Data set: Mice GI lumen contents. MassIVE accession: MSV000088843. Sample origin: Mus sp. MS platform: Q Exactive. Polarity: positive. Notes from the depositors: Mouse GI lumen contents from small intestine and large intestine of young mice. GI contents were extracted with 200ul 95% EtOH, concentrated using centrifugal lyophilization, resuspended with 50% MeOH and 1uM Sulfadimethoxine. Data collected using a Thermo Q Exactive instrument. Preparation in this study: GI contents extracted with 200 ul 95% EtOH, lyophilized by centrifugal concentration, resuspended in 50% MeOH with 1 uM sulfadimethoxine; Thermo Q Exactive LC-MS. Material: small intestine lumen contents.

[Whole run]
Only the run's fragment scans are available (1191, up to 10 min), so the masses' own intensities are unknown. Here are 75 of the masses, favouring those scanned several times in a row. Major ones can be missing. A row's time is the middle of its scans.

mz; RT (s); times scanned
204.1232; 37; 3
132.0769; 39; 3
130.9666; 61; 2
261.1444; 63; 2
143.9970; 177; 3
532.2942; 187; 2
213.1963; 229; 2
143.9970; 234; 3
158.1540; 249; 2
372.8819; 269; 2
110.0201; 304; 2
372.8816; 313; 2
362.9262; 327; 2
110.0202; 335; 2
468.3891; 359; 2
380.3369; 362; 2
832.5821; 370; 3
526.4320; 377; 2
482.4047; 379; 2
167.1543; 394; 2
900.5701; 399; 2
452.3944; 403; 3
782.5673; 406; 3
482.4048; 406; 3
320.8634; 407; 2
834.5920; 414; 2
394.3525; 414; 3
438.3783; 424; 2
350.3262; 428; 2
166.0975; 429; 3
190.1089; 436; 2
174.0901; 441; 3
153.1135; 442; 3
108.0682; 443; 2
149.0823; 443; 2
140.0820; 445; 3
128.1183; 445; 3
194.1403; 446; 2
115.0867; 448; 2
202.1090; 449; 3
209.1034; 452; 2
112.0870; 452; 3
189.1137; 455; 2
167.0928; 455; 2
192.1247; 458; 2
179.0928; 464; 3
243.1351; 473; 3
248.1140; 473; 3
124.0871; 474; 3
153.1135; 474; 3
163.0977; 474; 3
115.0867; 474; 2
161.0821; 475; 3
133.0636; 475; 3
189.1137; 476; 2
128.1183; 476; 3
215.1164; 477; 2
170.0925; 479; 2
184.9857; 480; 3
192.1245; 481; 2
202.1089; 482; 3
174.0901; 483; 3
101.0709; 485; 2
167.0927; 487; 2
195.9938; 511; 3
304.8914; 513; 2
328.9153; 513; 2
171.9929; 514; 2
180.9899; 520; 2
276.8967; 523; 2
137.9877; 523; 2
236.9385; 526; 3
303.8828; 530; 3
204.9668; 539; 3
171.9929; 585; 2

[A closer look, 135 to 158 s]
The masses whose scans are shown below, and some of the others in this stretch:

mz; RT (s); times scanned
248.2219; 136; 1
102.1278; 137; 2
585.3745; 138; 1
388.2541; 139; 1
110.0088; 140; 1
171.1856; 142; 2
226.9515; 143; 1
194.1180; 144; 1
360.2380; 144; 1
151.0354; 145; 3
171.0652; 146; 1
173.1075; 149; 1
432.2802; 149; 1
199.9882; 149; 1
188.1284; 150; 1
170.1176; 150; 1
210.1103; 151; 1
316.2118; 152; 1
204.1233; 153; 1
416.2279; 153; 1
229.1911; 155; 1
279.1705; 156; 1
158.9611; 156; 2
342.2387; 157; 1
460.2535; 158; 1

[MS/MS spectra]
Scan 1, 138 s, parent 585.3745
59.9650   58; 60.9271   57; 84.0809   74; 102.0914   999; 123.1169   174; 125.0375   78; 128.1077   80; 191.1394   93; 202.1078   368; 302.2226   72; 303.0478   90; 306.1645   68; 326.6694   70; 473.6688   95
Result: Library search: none. No confident formula. Small ions: 123.1169 C9H15+, 102.0914 C5H12NO+, 84.0809 C5H10N+.

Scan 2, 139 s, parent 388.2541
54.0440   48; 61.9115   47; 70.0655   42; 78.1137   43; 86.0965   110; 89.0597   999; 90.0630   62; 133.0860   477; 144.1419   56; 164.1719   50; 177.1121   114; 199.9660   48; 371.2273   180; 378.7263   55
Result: [M+NH4]+ of C16H34O9, probably Octaethylene glycol, OCCOCCOCCOCCOCCOCCOCCOCCO. Estimated probability 0.88. Likely class: Organooxygen compounds.
Ranked candidates for C16H34O9 [M+NH4]+: Octaethylene glycol, OCCOCCOCCOCCOCCOCCOCCOCCO 0.88 | something else 0.12
Peaks: 89.0597: C4H9O2+ (piece *CCOCCO) | 133.0860: C6H13O3+ (piece *CCOCCOCCO) | 177.1121: C8H17O4+ (piece *CCOCCOCCOCCO) | 371.2273: C16H35O9+ loss of NH3

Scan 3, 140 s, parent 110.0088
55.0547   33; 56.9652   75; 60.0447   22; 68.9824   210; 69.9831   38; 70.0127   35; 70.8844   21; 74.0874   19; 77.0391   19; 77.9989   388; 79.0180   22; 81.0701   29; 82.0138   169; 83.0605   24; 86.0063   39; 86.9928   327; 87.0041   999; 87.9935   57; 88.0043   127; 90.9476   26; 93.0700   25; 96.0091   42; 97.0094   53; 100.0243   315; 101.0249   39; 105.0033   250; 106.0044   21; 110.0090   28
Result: Likely magnesium adduct ion: MgC3H4NO2+. Estimated probability 0.96.

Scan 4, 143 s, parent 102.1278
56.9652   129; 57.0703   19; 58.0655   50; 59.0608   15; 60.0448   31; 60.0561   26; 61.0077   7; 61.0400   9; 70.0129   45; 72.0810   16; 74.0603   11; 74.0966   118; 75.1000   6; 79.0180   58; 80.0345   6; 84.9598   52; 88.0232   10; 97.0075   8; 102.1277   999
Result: Ion C6H16N+, likely [M+H]+ of C6H15N; structure open.

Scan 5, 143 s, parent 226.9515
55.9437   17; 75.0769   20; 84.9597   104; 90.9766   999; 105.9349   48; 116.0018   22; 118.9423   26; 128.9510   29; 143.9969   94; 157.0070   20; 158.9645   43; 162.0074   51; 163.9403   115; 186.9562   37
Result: Reads as salt cluster ion. Estimated probability 0.80.

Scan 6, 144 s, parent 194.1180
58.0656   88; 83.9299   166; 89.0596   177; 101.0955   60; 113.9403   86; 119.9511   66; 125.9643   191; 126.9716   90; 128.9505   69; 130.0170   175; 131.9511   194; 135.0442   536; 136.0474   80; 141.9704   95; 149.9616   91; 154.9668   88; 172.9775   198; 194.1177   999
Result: Best ion formula, uncertain: C11H16NO2+.

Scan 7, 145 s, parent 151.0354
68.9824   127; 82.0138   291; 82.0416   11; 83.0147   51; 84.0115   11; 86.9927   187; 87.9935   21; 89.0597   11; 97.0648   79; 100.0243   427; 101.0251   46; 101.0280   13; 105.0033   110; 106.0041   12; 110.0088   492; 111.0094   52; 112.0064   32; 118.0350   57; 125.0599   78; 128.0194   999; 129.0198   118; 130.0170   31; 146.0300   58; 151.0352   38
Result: Likely magnesium adduct ion: MgC5H7N2O2+. Estimated probability 0.79.

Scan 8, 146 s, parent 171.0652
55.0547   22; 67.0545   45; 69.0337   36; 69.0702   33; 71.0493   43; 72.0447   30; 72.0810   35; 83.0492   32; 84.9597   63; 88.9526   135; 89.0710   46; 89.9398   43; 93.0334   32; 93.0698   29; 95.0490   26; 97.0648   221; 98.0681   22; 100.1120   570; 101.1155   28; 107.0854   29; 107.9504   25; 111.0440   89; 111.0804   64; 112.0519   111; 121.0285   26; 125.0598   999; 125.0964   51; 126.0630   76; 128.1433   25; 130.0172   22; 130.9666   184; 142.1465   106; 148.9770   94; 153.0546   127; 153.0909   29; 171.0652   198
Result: Tentatively Penicillic acid, C=C(C)C(=O)C(=CC(=O)O)OC or a related isomer (C8H10O4, [M+H]+). Estimated probability 0.53.
Ranked candidates for C8H10O4 [M+H]+: Penicillic acid, C=C(C)C(=O)C(=CC(=O)O)OC 0.36 | 5-hydroxy-4-methoxy-5-prop-1-en-2-ylfuran-2-one, C=C(C)C1(O)OC(=O)C=C1OC 0.10 | 2-methoxy-4-methyl-3-oxocyclopentene-1-carboxylic acid, COC1=C(C(=O)O)CC(C)C1=O 0.05 | Aspersclerotiorone G, C=C(OC)C1(O)OC(=O)C=C1C 0.04 | something else 0.45
Peaks: 67.0545: C5H7+ loss of C3H4O4 | 71.0493: C4H7O+ loss of C4H4O3 | 97.0648: C6H9O+ loss of C2H2O3 | 111.0440: C6H7O2+ loss of C2H4O2 | 125.0598: C7H9O2+ loss of CH2O2 | 153.0546: C8H9O3+ loss of H2O | 171.0652: precursor

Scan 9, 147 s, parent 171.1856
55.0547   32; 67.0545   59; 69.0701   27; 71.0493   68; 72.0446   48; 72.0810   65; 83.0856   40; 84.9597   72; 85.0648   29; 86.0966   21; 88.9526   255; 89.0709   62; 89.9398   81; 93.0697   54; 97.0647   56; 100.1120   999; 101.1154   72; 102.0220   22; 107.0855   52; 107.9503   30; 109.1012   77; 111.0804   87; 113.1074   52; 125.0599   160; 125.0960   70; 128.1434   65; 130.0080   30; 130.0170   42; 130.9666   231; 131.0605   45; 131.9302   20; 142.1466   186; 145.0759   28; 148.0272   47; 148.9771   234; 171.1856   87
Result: Ion C10H23N2+, likely [M+H]+ of C10H22N2; structure open. Estimated probability 0.74.
Peaks: 67.0545: C5H7+ | 72.0810: C4H10N+ loss of C6H13N | 83.0856: C6H11+ loss of C4H12N2 | 93.0697: C7H9+ | 100.1120: C6H14N+ loss of C4H9N | 113.1074: C6H13N2+ loss of C4H10 | 128.1434: C8H18N+ loss of C2H5N | 171.1856: precursor

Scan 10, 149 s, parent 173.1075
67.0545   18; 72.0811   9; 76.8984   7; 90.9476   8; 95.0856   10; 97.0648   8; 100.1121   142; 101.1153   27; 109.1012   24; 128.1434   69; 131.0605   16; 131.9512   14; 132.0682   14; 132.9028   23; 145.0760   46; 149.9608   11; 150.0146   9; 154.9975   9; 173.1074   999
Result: Best ion formula, uncertain: C11H13N2+. This spectrum alone may not be enough to confirm it.

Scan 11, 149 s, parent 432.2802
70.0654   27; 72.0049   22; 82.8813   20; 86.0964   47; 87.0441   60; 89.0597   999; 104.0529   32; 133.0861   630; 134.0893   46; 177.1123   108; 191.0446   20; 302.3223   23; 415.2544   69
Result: [M+NH4]+ of C18H38O10, probably Nonaethylene glycol, OCCOCCOCCOCCOCCOCCOCCOCCOCCO. Estimated probability 0.87. Likely class: Organooxygen compounds.
Ranked candidates for C18H38O10 [M+NH4]+: Nonaethylene glycol, OCCOCCOCCOCCOCCOCCOCCOCCOCCO 0.87 | something else 0.13
Peaks: 87.0441: C4H7O2+ | 89.0597: C4H9O2+ (piece *CCOCCO) | 133.0861: C6H13O3+ (piece *CCOCCOCCO) | 177.1123: C8H17O4+ (piece *CCOCCOCCOCCO) | 415.2544: C18H39O10+ loss of NH3

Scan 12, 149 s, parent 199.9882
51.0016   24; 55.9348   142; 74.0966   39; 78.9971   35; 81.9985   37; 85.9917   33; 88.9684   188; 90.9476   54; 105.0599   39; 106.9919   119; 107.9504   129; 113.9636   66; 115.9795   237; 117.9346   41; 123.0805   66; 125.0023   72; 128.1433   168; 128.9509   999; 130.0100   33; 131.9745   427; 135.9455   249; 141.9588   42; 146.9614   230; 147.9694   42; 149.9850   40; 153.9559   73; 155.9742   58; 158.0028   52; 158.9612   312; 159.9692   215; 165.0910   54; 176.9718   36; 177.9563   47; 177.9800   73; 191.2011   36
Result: Reads as inorganic or metal-containing ion. Estimated probability 0.80.

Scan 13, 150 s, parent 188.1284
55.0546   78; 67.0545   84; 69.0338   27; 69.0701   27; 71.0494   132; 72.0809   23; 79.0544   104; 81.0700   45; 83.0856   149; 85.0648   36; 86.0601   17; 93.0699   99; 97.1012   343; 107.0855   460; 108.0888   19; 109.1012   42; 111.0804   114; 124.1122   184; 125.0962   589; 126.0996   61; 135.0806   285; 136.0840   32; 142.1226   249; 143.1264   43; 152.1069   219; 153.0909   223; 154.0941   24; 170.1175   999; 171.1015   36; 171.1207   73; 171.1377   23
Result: [M+H]+ of C9H17NO3; best candidate, uncertain: 9-amino-9-oxononanoic acid, NC(=O)CCCCCCCC(=O)O. Estimated probability 0.52. Likely class: Fatty Acyls.
Ranked candidates for C9H17NO3 [M+H]+: 9-amino-9-oxononanoic acid, NC(=O)CCCCCCCC(=O)O 0.52 | 8-amino-7-oxononanoic acid, CC(N)C(=O)CCCCCC(=O)O 0.07 | 8-amino-2-methyl-8-oxooctanoic acid, CC(CCCCCC(N)=O)C(=O)O 0.05 | something else 0.36
Peaks: 55.0546: C4H7+ loss of C5H11NO3 | 67.0545: C5H7+ loss of C4H11NO3 | 71.0494: C4H7O+ loss of C5H11NO2 | 79.0544: C6H7+ | 81.0700: C6H9+ loss of C3H9NO3 | 83.0856: C6H11+ loss of C3H7NO3 | 93.0699: C7H9+ | 97.1012: C7H13+ loss of C2H5NO3 | 107.0855: C8H11+ | 109.1012: C8H13+ loss of CH5NO3 | 111.0804: C7H11O+ loss of C2H7NO2 | 124.1122: C8H14N+ loss of CH2O2 + H2O | 125.0962: C8H13O+ loss of CH5NO2 | 135.0806: C9H11O+ loss of 2 H2O + NH3 | 142.1226: C8H16NO+ loss of CH2O2 | 152.1069: C9H14NO+ loss of 2 H2O | 153.0909: C9H13O2+ loss of H2O + NH3 | 170.1175: C9H16NO2+ loss of H2O

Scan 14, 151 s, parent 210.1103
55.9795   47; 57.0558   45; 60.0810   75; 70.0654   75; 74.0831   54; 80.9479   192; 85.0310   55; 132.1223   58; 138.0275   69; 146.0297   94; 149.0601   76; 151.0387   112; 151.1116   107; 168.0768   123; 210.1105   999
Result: Comes out with scan 13, and together they fit one molecule, C9H17NO3, as [M+H]+ there and [M+Na]+ here. The ion is then C9H17NNaO3+.

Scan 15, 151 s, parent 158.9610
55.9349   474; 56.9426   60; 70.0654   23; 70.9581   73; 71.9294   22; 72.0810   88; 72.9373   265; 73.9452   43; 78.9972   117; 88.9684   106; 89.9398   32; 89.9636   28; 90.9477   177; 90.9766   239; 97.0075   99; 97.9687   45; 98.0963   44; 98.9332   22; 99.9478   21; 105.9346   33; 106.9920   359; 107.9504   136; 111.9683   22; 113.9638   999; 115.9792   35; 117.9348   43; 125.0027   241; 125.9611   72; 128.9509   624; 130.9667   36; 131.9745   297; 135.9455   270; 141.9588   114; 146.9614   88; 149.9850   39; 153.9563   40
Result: Reads as inorganic or metal-containing ion. Estimated probability 0.80.

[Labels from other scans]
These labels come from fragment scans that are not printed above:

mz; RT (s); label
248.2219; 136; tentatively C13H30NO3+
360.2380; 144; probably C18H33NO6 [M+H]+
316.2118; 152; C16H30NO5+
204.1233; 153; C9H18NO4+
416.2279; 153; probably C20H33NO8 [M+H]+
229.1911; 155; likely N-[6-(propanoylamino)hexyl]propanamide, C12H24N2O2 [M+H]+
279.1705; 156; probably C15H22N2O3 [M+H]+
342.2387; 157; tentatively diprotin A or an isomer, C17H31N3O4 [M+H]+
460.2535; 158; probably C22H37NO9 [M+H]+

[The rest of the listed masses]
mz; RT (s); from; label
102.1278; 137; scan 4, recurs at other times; probably C6H15N [M+H]+ (perhaps background, or a peak's tail)
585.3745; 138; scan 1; no label
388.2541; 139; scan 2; likely Octaethylene glycol, C16H34O9 [M+NH4]+, usually a lab contaminant
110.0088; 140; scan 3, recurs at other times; probably a magnesium adduct ion (perhaps background, or a peak's tail)
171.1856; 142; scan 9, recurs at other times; probably C10H22N2 [M+H]+ (perhaps background, or a peak's tail)
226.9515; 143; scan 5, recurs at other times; probably a salt cluster ion (perhaps background, or a peak's tail)
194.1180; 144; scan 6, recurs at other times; tentatively C11H16NO2+ (perhaps background, or a peak's tail)
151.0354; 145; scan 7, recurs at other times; probably a magnesium adduct ion (perhaps background, or a peak's tail)
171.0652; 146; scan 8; tentatively Penicillic acid or an isomer, C8H10O4 [M+H]+
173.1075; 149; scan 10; tentatively C11H13N2+
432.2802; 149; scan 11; likely Nonaethylene glycol, C18H38O10 [M+NH4]+, usually a lab contaminant
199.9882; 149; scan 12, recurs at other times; probably an inorganic or metal-containing ion (perhaps background, or a peak's tail)
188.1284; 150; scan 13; tentatively 9-amino-9-oxononanoic acid, C9H17NO3 [M+H]+
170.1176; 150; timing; probably [M+H-H2O]+ of the molecule that gives 188.1284 (tentatively 9-amino-9-oxononanoic acid)
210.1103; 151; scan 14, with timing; probably [M+Na]+ of the molecule that gives 188.1284 (tentatively 9-amino-9-oxononanoic acid)
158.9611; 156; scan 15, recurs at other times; probably an inorganic or metal-containing ion (perhaps background, or a peak's tail)

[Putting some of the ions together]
- At 150 s, 3 masses probably come from one molecule, tentatively 9-amino-9-oxononanoic acid (C9H17NO3): 188.1284 [M+H]+, 210.1103 [M+Na]+ and 170.1176 [M+H-H2O]+.